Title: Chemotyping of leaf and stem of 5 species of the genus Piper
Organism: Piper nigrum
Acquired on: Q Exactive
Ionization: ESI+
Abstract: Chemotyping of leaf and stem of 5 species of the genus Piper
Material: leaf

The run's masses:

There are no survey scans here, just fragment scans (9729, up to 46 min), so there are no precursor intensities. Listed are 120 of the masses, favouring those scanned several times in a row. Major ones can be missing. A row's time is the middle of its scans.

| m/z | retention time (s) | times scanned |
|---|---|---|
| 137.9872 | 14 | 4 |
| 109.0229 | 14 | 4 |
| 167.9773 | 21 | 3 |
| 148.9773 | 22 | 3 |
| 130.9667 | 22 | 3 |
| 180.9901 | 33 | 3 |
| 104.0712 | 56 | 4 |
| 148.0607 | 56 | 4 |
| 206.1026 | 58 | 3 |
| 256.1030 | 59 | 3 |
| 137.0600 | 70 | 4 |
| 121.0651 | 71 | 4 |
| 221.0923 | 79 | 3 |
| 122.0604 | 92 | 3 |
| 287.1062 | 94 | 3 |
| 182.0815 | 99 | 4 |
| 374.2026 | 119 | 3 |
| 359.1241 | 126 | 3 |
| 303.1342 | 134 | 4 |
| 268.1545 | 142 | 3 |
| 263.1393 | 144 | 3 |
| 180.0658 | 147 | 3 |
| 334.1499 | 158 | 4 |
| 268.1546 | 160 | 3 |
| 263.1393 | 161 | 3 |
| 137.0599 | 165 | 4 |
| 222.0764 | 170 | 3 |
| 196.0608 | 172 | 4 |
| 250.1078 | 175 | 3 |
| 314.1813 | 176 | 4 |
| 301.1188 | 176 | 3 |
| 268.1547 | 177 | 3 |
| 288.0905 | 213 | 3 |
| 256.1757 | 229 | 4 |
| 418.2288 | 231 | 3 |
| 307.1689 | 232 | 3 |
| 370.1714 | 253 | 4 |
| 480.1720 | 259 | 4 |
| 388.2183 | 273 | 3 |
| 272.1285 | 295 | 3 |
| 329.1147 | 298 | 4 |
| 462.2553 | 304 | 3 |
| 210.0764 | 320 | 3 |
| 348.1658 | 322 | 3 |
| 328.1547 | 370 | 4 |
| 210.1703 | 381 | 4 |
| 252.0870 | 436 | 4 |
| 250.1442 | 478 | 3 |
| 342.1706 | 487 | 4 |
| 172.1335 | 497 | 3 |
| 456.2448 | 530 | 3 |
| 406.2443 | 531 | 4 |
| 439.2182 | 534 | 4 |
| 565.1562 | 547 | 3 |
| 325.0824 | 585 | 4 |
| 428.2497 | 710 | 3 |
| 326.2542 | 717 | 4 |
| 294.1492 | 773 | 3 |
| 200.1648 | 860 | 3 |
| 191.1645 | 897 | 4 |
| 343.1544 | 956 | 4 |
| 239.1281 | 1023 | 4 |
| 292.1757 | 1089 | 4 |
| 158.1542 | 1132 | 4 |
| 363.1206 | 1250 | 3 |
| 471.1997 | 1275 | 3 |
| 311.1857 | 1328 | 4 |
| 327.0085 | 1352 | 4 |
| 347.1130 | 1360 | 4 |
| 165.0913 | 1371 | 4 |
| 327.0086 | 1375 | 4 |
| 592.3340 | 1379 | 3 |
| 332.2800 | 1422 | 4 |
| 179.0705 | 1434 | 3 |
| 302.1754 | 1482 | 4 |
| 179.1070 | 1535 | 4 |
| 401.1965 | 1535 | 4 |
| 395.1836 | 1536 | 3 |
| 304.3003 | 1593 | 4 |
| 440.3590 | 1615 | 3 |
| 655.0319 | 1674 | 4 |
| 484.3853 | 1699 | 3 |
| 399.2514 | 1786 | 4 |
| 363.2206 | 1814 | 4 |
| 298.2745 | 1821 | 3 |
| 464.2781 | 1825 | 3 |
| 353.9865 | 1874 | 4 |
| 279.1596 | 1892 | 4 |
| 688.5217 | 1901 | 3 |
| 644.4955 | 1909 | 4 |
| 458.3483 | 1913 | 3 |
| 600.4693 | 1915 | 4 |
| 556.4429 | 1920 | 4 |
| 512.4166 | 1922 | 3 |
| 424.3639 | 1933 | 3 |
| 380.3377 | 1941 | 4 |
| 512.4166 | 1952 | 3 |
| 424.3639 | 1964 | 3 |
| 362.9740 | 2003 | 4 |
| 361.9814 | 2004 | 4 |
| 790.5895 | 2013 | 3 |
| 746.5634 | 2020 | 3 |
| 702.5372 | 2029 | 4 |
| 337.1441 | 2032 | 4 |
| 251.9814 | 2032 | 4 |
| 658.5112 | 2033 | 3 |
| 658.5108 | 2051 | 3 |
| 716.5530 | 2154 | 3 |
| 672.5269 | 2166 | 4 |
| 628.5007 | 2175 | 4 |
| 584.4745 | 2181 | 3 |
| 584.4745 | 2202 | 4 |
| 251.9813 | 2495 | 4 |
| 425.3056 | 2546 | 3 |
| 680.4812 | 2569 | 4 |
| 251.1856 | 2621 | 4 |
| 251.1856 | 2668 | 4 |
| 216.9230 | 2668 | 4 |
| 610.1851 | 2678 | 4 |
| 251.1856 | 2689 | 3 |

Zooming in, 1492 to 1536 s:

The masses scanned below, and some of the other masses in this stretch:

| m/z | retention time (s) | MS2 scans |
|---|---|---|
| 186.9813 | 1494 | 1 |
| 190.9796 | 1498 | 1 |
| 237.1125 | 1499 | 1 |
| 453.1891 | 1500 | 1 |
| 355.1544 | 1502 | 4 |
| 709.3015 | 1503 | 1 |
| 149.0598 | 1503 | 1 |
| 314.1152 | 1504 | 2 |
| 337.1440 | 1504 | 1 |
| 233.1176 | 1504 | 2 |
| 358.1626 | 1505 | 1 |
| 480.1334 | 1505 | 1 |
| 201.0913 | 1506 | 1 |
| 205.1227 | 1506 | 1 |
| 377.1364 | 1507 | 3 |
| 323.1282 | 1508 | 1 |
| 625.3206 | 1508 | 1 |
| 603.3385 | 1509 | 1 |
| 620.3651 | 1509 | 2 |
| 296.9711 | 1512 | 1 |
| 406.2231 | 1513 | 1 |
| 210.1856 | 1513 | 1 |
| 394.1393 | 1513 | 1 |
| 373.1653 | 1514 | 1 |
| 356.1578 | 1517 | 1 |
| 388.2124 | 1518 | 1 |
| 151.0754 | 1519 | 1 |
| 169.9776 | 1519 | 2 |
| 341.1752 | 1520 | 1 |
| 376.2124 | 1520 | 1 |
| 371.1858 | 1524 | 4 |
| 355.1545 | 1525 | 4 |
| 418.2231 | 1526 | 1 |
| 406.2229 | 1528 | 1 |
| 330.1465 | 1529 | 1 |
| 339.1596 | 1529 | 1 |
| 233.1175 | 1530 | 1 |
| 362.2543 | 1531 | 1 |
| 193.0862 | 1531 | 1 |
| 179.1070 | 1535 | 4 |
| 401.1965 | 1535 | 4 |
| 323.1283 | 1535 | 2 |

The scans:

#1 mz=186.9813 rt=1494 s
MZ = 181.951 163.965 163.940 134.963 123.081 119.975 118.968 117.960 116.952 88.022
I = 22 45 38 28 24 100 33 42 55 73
Likely inorganic or metal-containing ion.

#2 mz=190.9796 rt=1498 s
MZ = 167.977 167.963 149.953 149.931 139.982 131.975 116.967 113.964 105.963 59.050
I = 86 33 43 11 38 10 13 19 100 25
Likely inorganic or metal-containing ion.

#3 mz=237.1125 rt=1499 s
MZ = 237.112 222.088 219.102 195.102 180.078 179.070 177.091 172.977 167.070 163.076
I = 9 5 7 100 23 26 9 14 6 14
Likely formula C13H16O4 ([M+H]+, ion C13H17O4+).
Annotated peaks:
  163.076 C10H11O2+ (C3H6O2 lost)
  167.070 C9H11O3+ (C4H6O lost)
  177.091 C11H13O2+ (C2H4O2 lost)
  179.070 C10H11O3+ (C3H6O lost)
  180.078 C10H12O3+•
  195.102 C11H15O3+ (C2H2O lost)
  219.102 C13H15O3+ (H2O lost)
  237.112 C13H17O4+ (precursor)

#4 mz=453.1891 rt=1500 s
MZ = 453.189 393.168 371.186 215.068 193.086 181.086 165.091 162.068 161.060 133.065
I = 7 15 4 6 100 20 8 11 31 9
[M+Na]+ of C24H30O7; probably C=CCc1cc(OC)c(OC(C)C(OC(C)=O)c2ccc(OC)c(OC)c2)c(OC)c1 or a near isomer.
Annotated peaks:
  133.065 C9H9O+
  161.060 C10H9O2+
  162.068 C10H10O2+•
  165.091 C10H13O2+
  181.086 C10H13O3+
  193.086 C11H13O3+
  215.068 C11H12NaO3+
  371.186 C22H27O5+ (C2H3NaO2 lost)
  393.168 C22H26NaO5+ (C2H4O2 lost)
  453.189 C24H30NaO7+ (precursor)
Candidates for C24H30O7 [M+Na]+, with the chance of each:
  C=CCc1cc(OC)c(OC(C)C(OC(C)=O)c2ccc(OC)c(OC)c2)c(OC)c1: 0.06
  C=CCc1ccc(OC)c(OC(C)C(OC(C)=O)c2ccc(OC)c(OC)c2)c1OC: 0.06
  C=CCc1cc(OC)c(OC)cc1OC(C)C(OC(C)=O)c1ccc(OC)c(OC)c1: 0.05
  none of these: 0.83

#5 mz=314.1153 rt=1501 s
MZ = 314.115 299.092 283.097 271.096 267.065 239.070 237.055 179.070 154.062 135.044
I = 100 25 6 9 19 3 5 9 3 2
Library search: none. Formula candidates: C14H21NO5P+, score 0.28.

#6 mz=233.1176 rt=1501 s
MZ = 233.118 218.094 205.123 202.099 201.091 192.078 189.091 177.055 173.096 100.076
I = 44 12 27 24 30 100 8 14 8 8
Composition C14H17O3+; not identified further.
Annotated peaks:
  173.096 C12H13O+ (C2H4O2 lost)
  177.055 C10H9O3+ (C4H8 lost)
  189.091 C12H13O2+ (C2H4O lost)
  192.078 C11H12O3+•
  201.091 C13H13O2+ (CH4O lost)
  202.099 C13H14O2+•
  205.123 C13H17O2+ (CO lost)
  218.094 C13H14O3+•
  233.118 C14H17O3+ (precursor)

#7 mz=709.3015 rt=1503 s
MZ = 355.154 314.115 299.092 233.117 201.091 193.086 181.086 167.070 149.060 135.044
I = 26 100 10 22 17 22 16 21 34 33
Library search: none. Formula candidates: C42H45O10+, score 0.74. The first would be C42H44O10 as [M+H]+. Assuming C42H45O10+: assigned product ions: 355.154 C21H23O5+, 299.092 C17H15O5+, 233.117 C14H17O3+, 201.091 C13H13O2+, 193.086 C11H13O3+, 181.086 C10H13O3+, 167.070 C9H11O3+, 149.060 C9H9O2+, 135.044 C8H7O2+.

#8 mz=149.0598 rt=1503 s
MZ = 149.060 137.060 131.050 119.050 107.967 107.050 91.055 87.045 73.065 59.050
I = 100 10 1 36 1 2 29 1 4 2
Composition C9H9O2+; not identified further.
Annotated peaks:
  91.055 C7H7+ (C2H2O2 lost)
  107.050 C7H7O+ (C2H2O lost)
  119.050 C8H7O+ (CH2O lost)
  149.060 C9H9O2+ (precursor)

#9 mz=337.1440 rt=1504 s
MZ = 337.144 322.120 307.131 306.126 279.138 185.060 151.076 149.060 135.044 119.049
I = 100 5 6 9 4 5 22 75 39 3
Composition C21H21O4+; not identified further.
Annotated peaks:
  119.049 C8H7O+
  135.044 C8H7O2+
  149.060 C9H9O2+ (C12H12O2 lost)
  151.076 C9H11O2+ (C12H10O2 lost)
  185.060 C12H9O2+ (C9H12O2 lost)
  279.138 C19H19O2+ (C2H2O2 lost)
  306.126 C20H18O3+•
  337.144 C21H21O4+ (precursor)

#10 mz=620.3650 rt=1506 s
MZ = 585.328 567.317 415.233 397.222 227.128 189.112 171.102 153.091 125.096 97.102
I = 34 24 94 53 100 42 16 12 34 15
Tentative composition C30H54NO12+.
Annotated peaks:
  97.102 C7H13+
  125.096 C8H13O+
  153.091 C9H13O2+
  171.102 C9H15O3+
  189.112 C9H17O4+
  227.128 C12H19O4+
  397.222 C21H33O7+
  415.233 C21H35O8+
  567.317 C30H47O10+ (2 H2O + NH3 lost)
  585.328 C30H49O11+ (H2O + NH3 lost)

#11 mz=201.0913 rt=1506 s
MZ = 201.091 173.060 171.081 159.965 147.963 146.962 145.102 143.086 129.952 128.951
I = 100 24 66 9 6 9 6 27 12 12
Composition C13H13O2+; not identified further. Possibly formed in the source.
Annotated peaks:
  143.086 C11H11+ (C2H2O2 lost)
  145.102 C11H13+ (C2O2 lost)
  171.081 C12H11O+ (CH2O lost)
  173.060 C11H9O2+ (C2H4 lost)
  201.091 C13H13O2+ (precursor)

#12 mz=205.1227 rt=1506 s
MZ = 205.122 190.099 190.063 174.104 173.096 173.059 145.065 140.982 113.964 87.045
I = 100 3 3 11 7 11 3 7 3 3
Tentative composition C13H17O2+.

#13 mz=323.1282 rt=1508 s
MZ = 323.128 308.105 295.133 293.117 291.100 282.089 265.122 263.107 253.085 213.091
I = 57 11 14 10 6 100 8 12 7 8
Composition C20H19O4+; not identified further.
Annotated peaks:
  213.091 C14H13O2+ (C6H6O2 lost)
  263.107 C18H15O2+ (C2H4O2 lost)
  265.122 C18H17O2+ (C2H2O2 lost)
  282.089 C17H14O4+•
  293.117 C19H17O3+ (CH2O lost)
  295.133 C19H19O3+ (CO lost)
  308.105 C19H16O4+•
  323.128 C20H19O4+ (precursor)

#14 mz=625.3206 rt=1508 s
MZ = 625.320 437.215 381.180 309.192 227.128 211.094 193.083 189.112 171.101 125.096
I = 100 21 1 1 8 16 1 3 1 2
Tentative composition C30H50NaO12+.
Annotated peaks:
  125.096 C8H13O+
  171.101 C9H15O3+
  189.112 C9H17O4+
  193.083 C9H14NaO3+
  211.094 C9H16NaO4+
  227.128 C12H19O4+
  437.215 C21H34NaO8+ (C9H16O4 lost)
  625.320 C30H50NaO12+ (precursor)

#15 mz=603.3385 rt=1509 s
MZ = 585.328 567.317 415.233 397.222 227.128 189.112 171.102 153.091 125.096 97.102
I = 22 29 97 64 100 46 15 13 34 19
Tentative composition C30H51O12+.
Annotated peaks:
  97.102 C7H13+
  125.096 C8H13O+
  153.091 C9H13O2+
  171.102 C9H15O3+
  189.112 C9H17O4+
  227.128 C12H19O4+
  397.222 C21H33O7+
  415.233 C21H35O8+ (C9H16O4 lost)
  567.317 C30H47O10+ (2 H2O lost)
  585.328 C30H49O11+ (H2O lost)

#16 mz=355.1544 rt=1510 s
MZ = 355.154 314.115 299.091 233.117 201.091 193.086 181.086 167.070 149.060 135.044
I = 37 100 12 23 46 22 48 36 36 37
Composition C21H23O5+; not identified further.
Annotated peaks:
  135.044 C8H7O2+
  149.060 C9H9O2+
  167.070 C9H11O3+ (C12H12O2 lost)
  181.086 C10H13O3+ (C11H10O2 lost)
  193.086 C11H13O3+ (C10H10O2 lost)
  201.091 C13H13O2+ (C8H10O3 lost)
  233.117 C14H17O3+ (C7H6O2 lost)
  299.091 C17H15O5+ (C4H8 lost)
  314.115 C18H18O5+•
  355.154 C21H23O5+ (precursor)

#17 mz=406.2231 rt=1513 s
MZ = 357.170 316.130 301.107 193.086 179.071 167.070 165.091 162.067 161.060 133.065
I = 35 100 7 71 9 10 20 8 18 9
Likely formula C22H28O6 ([M+NH4]+, ion C22H32NO6+).
Annotated peaks:
  133.065 C9H9O+
  161.060 C10H9O2+
  165.091 C10H13O2+
  167.070 C9H11O3+
  179.071 C10H11O3+
  193.086 C11H13O3+
  316.130 C18H20O5+•
  357.170 C21H25O5+
Candidates for C22H28O6 [M+NH4]+, with the chance of each:
  C=CCc1cc(OC)c(OC(C)C(OC)c2ccc(O)c(OC)c2)c(OC)c1: 0.21
  none of these: 0.79

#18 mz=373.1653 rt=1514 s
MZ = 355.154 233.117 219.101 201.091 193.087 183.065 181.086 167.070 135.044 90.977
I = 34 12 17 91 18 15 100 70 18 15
Composition C21H25O6+; not identified further.
Annotated peaks:
  135.044 C8H7O2+
  167.070 C9H11O3+
  181.086 C10H13O3+ (C11H12O3 lost)
  183.065 C9H11O4+ (C12H14O2 lost)
  193.087 C11H13O3+ (C10H12O3 lost)
  201.091 C13H13O2+ (C8H12O4 lost)
  219.101 C13H15O3+ (C8H10O3 lost)
  233.117 C14H17O3+ (C7H8O3 lost)
  355.154 C21H23O5+ (H2O lost)

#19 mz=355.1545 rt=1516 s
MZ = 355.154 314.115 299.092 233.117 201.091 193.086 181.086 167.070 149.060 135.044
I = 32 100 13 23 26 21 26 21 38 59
Composition C21H23O5+; not identified further.
Annotated peaks:
  135.044 C8H7O2+
  149.060 C9H9O2+
  167.070 C9H11O3+ (C12H12O2 lost)
  181.086 C10H13O3+ (C11H10O2 lost)
  193.086 C11H13O3+ (C10H10O2 lost)
  201.091 C13H13O2+ (C8H10O3 lost)
  233.117 C14H17O3+ (C7H6O2 lost)
  299.092 C17H15O5+ (C4H8 lost)
  314.115 C18H18O5+•
  355.154 C21H23O5+ (precursor)

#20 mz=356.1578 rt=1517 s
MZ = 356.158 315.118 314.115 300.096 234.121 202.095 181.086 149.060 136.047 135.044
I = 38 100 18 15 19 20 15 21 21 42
Composition C21H23O5+; not identified further. The selected precursor is its M+1 isotope peak.

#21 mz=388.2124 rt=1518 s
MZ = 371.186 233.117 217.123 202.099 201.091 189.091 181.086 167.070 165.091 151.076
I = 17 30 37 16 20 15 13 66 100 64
Likely formula C22H26O5 ([M+NH4]+, ion C22H30NO5+).
Annotated peaks:
  151.076 C9H11O2+
  165.091 C10H13O2+
  167.070 C9H11O3+
  181.086 C10H13O3+
  189.091 C12H13O2+ (C10H17NO3 lost)
  201.091 C13H13O2+ (C9H17NO3 lost)
  202.099 C13H14O2+•
  217.123 C14H17O2+ (C8H13NO3 lost)
  233.117 C14H17O3+ (C8H13NO2 lost)
  371.186 C22H27O5+ (NH3 lost)

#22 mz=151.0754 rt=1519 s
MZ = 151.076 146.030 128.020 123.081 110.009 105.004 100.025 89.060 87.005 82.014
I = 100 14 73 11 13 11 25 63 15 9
Composition C9H11O2+; not identified further. Possibly formed in the source.

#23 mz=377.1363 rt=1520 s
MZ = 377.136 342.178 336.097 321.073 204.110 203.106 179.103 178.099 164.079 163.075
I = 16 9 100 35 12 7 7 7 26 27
Likely formula C21H22O5 ([M+Na]+, ion C21H22NaO5+).
Annotated peaks:
  163.075 C10H11O2+
  203.106 C13H15O2+ (C8H7NaO3 lost)
  321.073 C17H14NaO5+ (C4H8 lost)
  336.097 C18H17NaO5+•
  377.136 C21H22NaO5+ (precursor)

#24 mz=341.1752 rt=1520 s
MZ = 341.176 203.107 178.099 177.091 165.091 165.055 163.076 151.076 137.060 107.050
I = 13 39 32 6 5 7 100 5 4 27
Composition C21H25O4+; not identified further. Possibly formed in the source.
Annotated peaks:
  107.050 C7H7O+
  137.060 C8H9O2+
  151.076 C9H11O2+ (C12H14O2 lost)
  163.076 C10H11O2+ (C11H14O2 lost)
  165.055 C9H9O3+ (C12H16O lost)
  165.091 C10H13O2+ (C11H12O2 lost)
  177.091 C11H13O2+ (C10H12O2 lost)
  178.099 C11H14O2+•
  203.107 C13H15O2+ (C8H10O2 lost)
  341.176 C21H25O4+ (precursor)

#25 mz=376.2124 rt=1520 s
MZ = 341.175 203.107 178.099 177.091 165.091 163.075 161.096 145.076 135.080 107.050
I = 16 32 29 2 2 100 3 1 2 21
Likely Virolin, CC=Cc1ccc(OC(C)C(O)c2ccc(OC)c(OC)c2)c(OC)c1 (C21H26O5, [M+NH4]+). Likely class: Lignan glycosides.
Annotated peaks:
  107.050 C7H7O+
  163.075 C10H11O2+ (*Oc1ccc(C=CC)cc1OC)
  178.099 C11H14O2+•
  203.107 C13H15O2+ (C8H15NO3 lost)
  341.175 C21H25O4+ (H2O + NH3 lost)
Candidates for C21H26O5 [M+NH4]+, with the chance of each:
  Virolin, CC=Cc1ccc(OC(C)C(O)c2ccc(OC)c(OC)c2)c(OC)c1: 0.70
  CC=Cc1cc(OC)cc(OC(C)C(O)c2ccc(OC)c(OC)c2)c1: 0.04
  CC=Cc1ccc(OC(C)C(O)c2cc(OC)c(OC)c(OC)c2)cc1: 0.03
  none of these: 0.23

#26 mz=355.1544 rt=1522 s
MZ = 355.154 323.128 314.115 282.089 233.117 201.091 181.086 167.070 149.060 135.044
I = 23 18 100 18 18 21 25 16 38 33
Composition C21H23O5+; not identified further.
Annotated peaks:
  135.044 C8H7O2+
  149.060 C9H9O2+
  167.070 C9H11O3+ (C12H12O2 lost)
  181.086 C10H13O3+ (C11H10O2 lost)
  201.091 C13H13O2+ (C8H10O3 lost)
  233.117 C14H17O3+ (C7H6O2 lost)
  282.089 C17H14O4+•
  314.115 C18H18O5+•
  323.128 C20H19O4+ (CH4O lost)
  355.154 C21H23O5+ (precursor)

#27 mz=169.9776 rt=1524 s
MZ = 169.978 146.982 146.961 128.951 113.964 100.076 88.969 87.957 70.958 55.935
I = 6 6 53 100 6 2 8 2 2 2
Likely inorganic or metal-containing ion.

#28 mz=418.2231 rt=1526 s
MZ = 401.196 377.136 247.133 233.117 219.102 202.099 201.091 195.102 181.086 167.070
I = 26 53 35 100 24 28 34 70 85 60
Likely formula C23H28O6 ([M+NH4]+, ion C23H32NO6+).
Annotated peaks:
  167.070 C9H11O3+
  181.086 C10H13O3+
  195.102 C11H15O3+
  201.091 C13H13O2+
  202.099 C13H14O2+•
  219.102 C13H15O3+ (C10H17NO3 lost)
  233.117 C14H17O3+ (C9H15NO3 lost)
  247.133 C15H19O3+ (C8H13NO3 lost)
  401.196 C23H29O6+ (NH3 lost)

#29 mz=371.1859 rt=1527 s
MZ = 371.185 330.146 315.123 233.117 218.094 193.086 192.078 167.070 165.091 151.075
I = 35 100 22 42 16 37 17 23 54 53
Composition C22H27O5+; not identified further.
Annotated peaks:
  151.075 C9H11O2+
  165.091 C10H13O2+
  167.070 C9H11O3+
  192.078 C11H12O3+•
  193.086 C11H13O3+ (C11H14O2 lost)
  218.094 C13H14O3+•
  233.117 C14H17O3+ (C8H10O2 lost)
  315.123 C18H19O5+ (C4H8 lost)
  330.146 C19H22O5+•
  371.185 C22H27O5+ (precursor)

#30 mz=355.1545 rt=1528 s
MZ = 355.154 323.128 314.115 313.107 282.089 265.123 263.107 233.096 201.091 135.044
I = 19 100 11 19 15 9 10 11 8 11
Composition C21H23O5+; not identified further.
Annotated peaks:
  135.044 C8H7O2+
  201.091 C13H13O2+ (C8H10O3 lost)
  233.096 C17H13O+ (C4H10O4 lost)
  263.107 C18H15O2+ (C3H8O3 lost)
  265.123 C18H17O2+ (C3H6O3 lost)
  282.089 C17H14O4+•
  313.107 C18H17O5+ (C3H6 lost)
  314.115 C18H18O5+•
  323.128 C20H19O4+ (CH4O lost)
  355.154 C21H23O5+ (precursor)

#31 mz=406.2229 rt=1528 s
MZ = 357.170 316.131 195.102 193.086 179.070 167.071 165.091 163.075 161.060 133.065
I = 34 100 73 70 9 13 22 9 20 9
Composition C22H32NO6+; not identified further.
Annotated peaks:
  133.065 C9H9O+
  161.060 C10H9O2+
  163.075 C10H11O2+
  165.091 C10H13O2+
  167.071 C9H11O3+
  179.070 C10H11O3+
  193.086 C11H13O3+
  195.102 C11H15O3+
  316.131 C18H20O5+•
  357.170 C21H25O5+

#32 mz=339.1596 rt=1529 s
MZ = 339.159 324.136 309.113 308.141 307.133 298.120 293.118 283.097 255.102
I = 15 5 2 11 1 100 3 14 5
Composition C21H23O4+; not identified further. Possibly formed in the source.
Annotated peaks:
  255.102 C16H15O3+ (C5H8O lost)
  283.097 C17H15O4+ (C4H8 lost)
  298.120 C18H18O4+•
  308.141 C20H20O3+•
  339.159 C21H23O4+ (precursor)

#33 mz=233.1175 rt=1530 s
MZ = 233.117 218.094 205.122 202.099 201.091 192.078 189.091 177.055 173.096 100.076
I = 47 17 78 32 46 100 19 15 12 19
Composition C14H17O3+; not identified further.
Annotated peaks:
  173.096 C12H13O+ (C2H4O2 lost)
  177.055 C10H9O3+ (C4H8 lost)
  189.091 C12H13O2+ (C2H4O lost)
  192.078 C11H12O3+•
  201.091 C13H13O2+ (CH4O lost)
  202.099 C13H14O2+•
  205.122 C13H17O2+ (CO lost)
  218.094 C13H14O3+•
  233.117 C14H17O3+ (precursor)

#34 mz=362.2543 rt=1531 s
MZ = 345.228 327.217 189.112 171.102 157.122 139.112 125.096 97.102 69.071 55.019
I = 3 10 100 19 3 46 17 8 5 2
Composition C18H36NO6+; not identified further.
Annotated peaks:
  69.071 C5H9+
  97.102 C7H13+
  125.096 C8H13O+
  139.112 C9H15O+
  171.102 C9H15O3+ (C9H21NO3 lost)
  189.112 C9H17O4+ (C9H19NO2 lost)
  327.217 C18H31O5+ (H2O + NH3 lost)

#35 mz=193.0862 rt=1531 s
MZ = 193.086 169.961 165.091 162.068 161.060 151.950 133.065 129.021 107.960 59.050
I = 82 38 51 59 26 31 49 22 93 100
Composition C11H13O3+; not identified further.
Annotated peaks:
  59.050 C3H7O+ (C8H6O2 lost)
  133.065 C9H9O+ (C2H4O2 lost)
  161.060 C10H9O2+ (CH4O lost)
  162.068 C10H10O2+•
  165.091 C10H13O2+ (CO lost)
  193.086 C11H13O3+ (precursor)

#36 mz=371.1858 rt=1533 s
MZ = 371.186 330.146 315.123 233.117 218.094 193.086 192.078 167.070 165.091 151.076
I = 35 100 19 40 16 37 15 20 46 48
Composition C22H27O5+; not identified further.
Annotated peaks:
  151.076 C9H11O2+
  165.091 C10H13O2+
  167.070 C9H11O3+
  192.078 C11H12O3+•
  193.086 C11H13O3+ (C11H14O2 lost)
  218.094 C13H14O3+•
  233.117 C14H17O3+ (C8H10O2 lost)
  315.123 C18H19O5+ (C4H8 lost)
  330.146 C19H22O5+•
  371.186 C22H27O5+ (precursor)

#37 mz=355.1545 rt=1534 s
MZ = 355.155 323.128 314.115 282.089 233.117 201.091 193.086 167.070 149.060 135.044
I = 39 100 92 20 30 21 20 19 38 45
Composition C21H23O5+; not identified further.
Annotated peaks:
  135.044 C8H7O2+
  149.060 C9H9O2+
  167.070 C9H11O3+ (C12H12O2 lost)
  193.086 C11H13O3+ (C10H10O2 lost)
  201.091 C13H13O2+ (C8H10O3 lost)
  233.117 C14H17O3+ (C7H6O2 lost)
  282.089 C17H14O4+•
  314.115 C18H18O5+•
  323.128 C20H19O4+ (CH4O lost)
  355.155 C21H23O5+ (precursor)

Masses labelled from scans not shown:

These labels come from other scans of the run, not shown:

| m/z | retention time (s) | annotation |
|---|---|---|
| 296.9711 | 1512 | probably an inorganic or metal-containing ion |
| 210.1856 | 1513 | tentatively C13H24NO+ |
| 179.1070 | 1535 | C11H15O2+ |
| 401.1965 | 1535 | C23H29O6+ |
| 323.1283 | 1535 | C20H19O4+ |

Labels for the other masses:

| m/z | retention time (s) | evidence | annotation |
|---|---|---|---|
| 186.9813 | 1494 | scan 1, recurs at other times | probably an inorganic or metal-containing ion (perhaps background, or a peak's tail) |
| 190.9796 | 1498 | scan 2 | probably an inorganic or metal-containing ion |
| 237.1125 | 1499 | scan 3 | probably C13H16O4 [M+H]+ |
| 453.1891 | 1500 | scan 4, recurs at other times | likely C=CCc1cc(OC)c(OC(C)C(OC(C)=O)c2ccc(OC)c(OC)c2)c(OC)c1 or an isomer, C24H30O7 [M+Na]+ (perhaps background, or a peak's tail) |
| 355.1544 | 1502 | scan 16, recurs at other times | C21H23O5+ (perhaps background, or a peak's tail) |
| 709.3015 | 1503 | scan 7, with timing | probably [2M+H]+ of the molecule that gives 377.1364 (C21H22O5) |
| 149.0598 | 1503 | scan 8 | C9H9O2+ |
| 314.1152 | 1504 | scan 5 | unlabelled |
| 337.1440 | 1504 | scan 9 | C21H21O4+ |
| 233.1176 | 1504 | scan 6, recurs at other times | C14H17O3+ (perhaps background, or a peak's tail) |
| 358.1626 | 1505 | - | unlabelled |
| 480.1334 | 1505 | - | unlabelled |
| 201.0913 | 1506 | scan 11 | probably C13H13O2+ |
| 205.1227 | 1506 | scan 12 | tentatively C13H17O2+ |
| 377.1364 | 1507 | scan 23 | probably C21H22O5 [M+Na]+ |
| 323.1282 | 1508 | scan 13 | C20H19O4+ |
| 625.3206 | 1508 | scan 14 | tentatively C30H50NaO12+ |
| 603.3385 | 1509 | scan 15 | tentatively C30H51O12+ |
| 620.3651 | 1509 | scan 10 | tentatively C30H54NO12+ |
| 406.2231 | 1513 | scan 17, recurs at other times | probably C22H28O6 [M+NH4]+ (perhaps background, or a peak's tail) |
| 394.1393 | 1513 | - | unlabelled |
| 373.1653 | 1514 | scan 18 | C21H25O6+ |
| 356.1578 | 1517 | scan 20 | perhaps an isotope peak of C21H23O5+ |
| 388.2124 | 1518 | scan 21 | probably C22H26O5 [M+NH4]+ |
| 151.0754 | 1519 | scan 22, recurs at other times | probably C9H11O2+ (perhaps background, or a peak's tail) |
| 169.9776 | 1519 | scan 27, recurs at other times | probably an inorganic or metal-containing ion (perhaps background, or a peak's tail) |
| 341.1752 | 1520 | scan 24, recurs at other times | C21H25O4+ (perhaps background, or a peak's tail) |
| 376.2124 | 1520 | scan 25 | likely Virolin, C21H26O5 [M+NH4]+ |
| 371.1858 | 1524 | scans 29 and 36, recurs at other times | C22H27O5+ (perhaps background, or a peak's tail) |
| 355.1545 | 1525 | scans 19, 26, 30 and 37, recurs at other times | C21H23O5+ (perhaps background, or a peak's tail) |
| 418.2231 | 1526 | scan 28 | probably C23H28O6 [M+NH4]+ |
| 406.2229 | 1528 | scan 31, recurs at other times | C22H32NO6+ (perhaps background, or a peak's tail) |
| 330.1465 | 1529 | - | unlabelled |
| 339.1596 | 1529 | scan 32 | C21H23O4+ |
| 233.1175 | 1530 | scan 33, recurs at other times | C14H17O3+ (perhaps background, or a peak's tail) |
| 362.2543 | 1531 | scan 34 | C18H36NO6+ |
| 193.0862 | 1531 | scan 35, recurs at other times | C11H13O3+ (perhaps background, or a peak's tail) |

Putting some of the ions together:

- At 1507 s, 2 masses probably come from one molecule, C21H22O5: 377.1364 [M+Na]+ and 709.3015 [2M+H]+.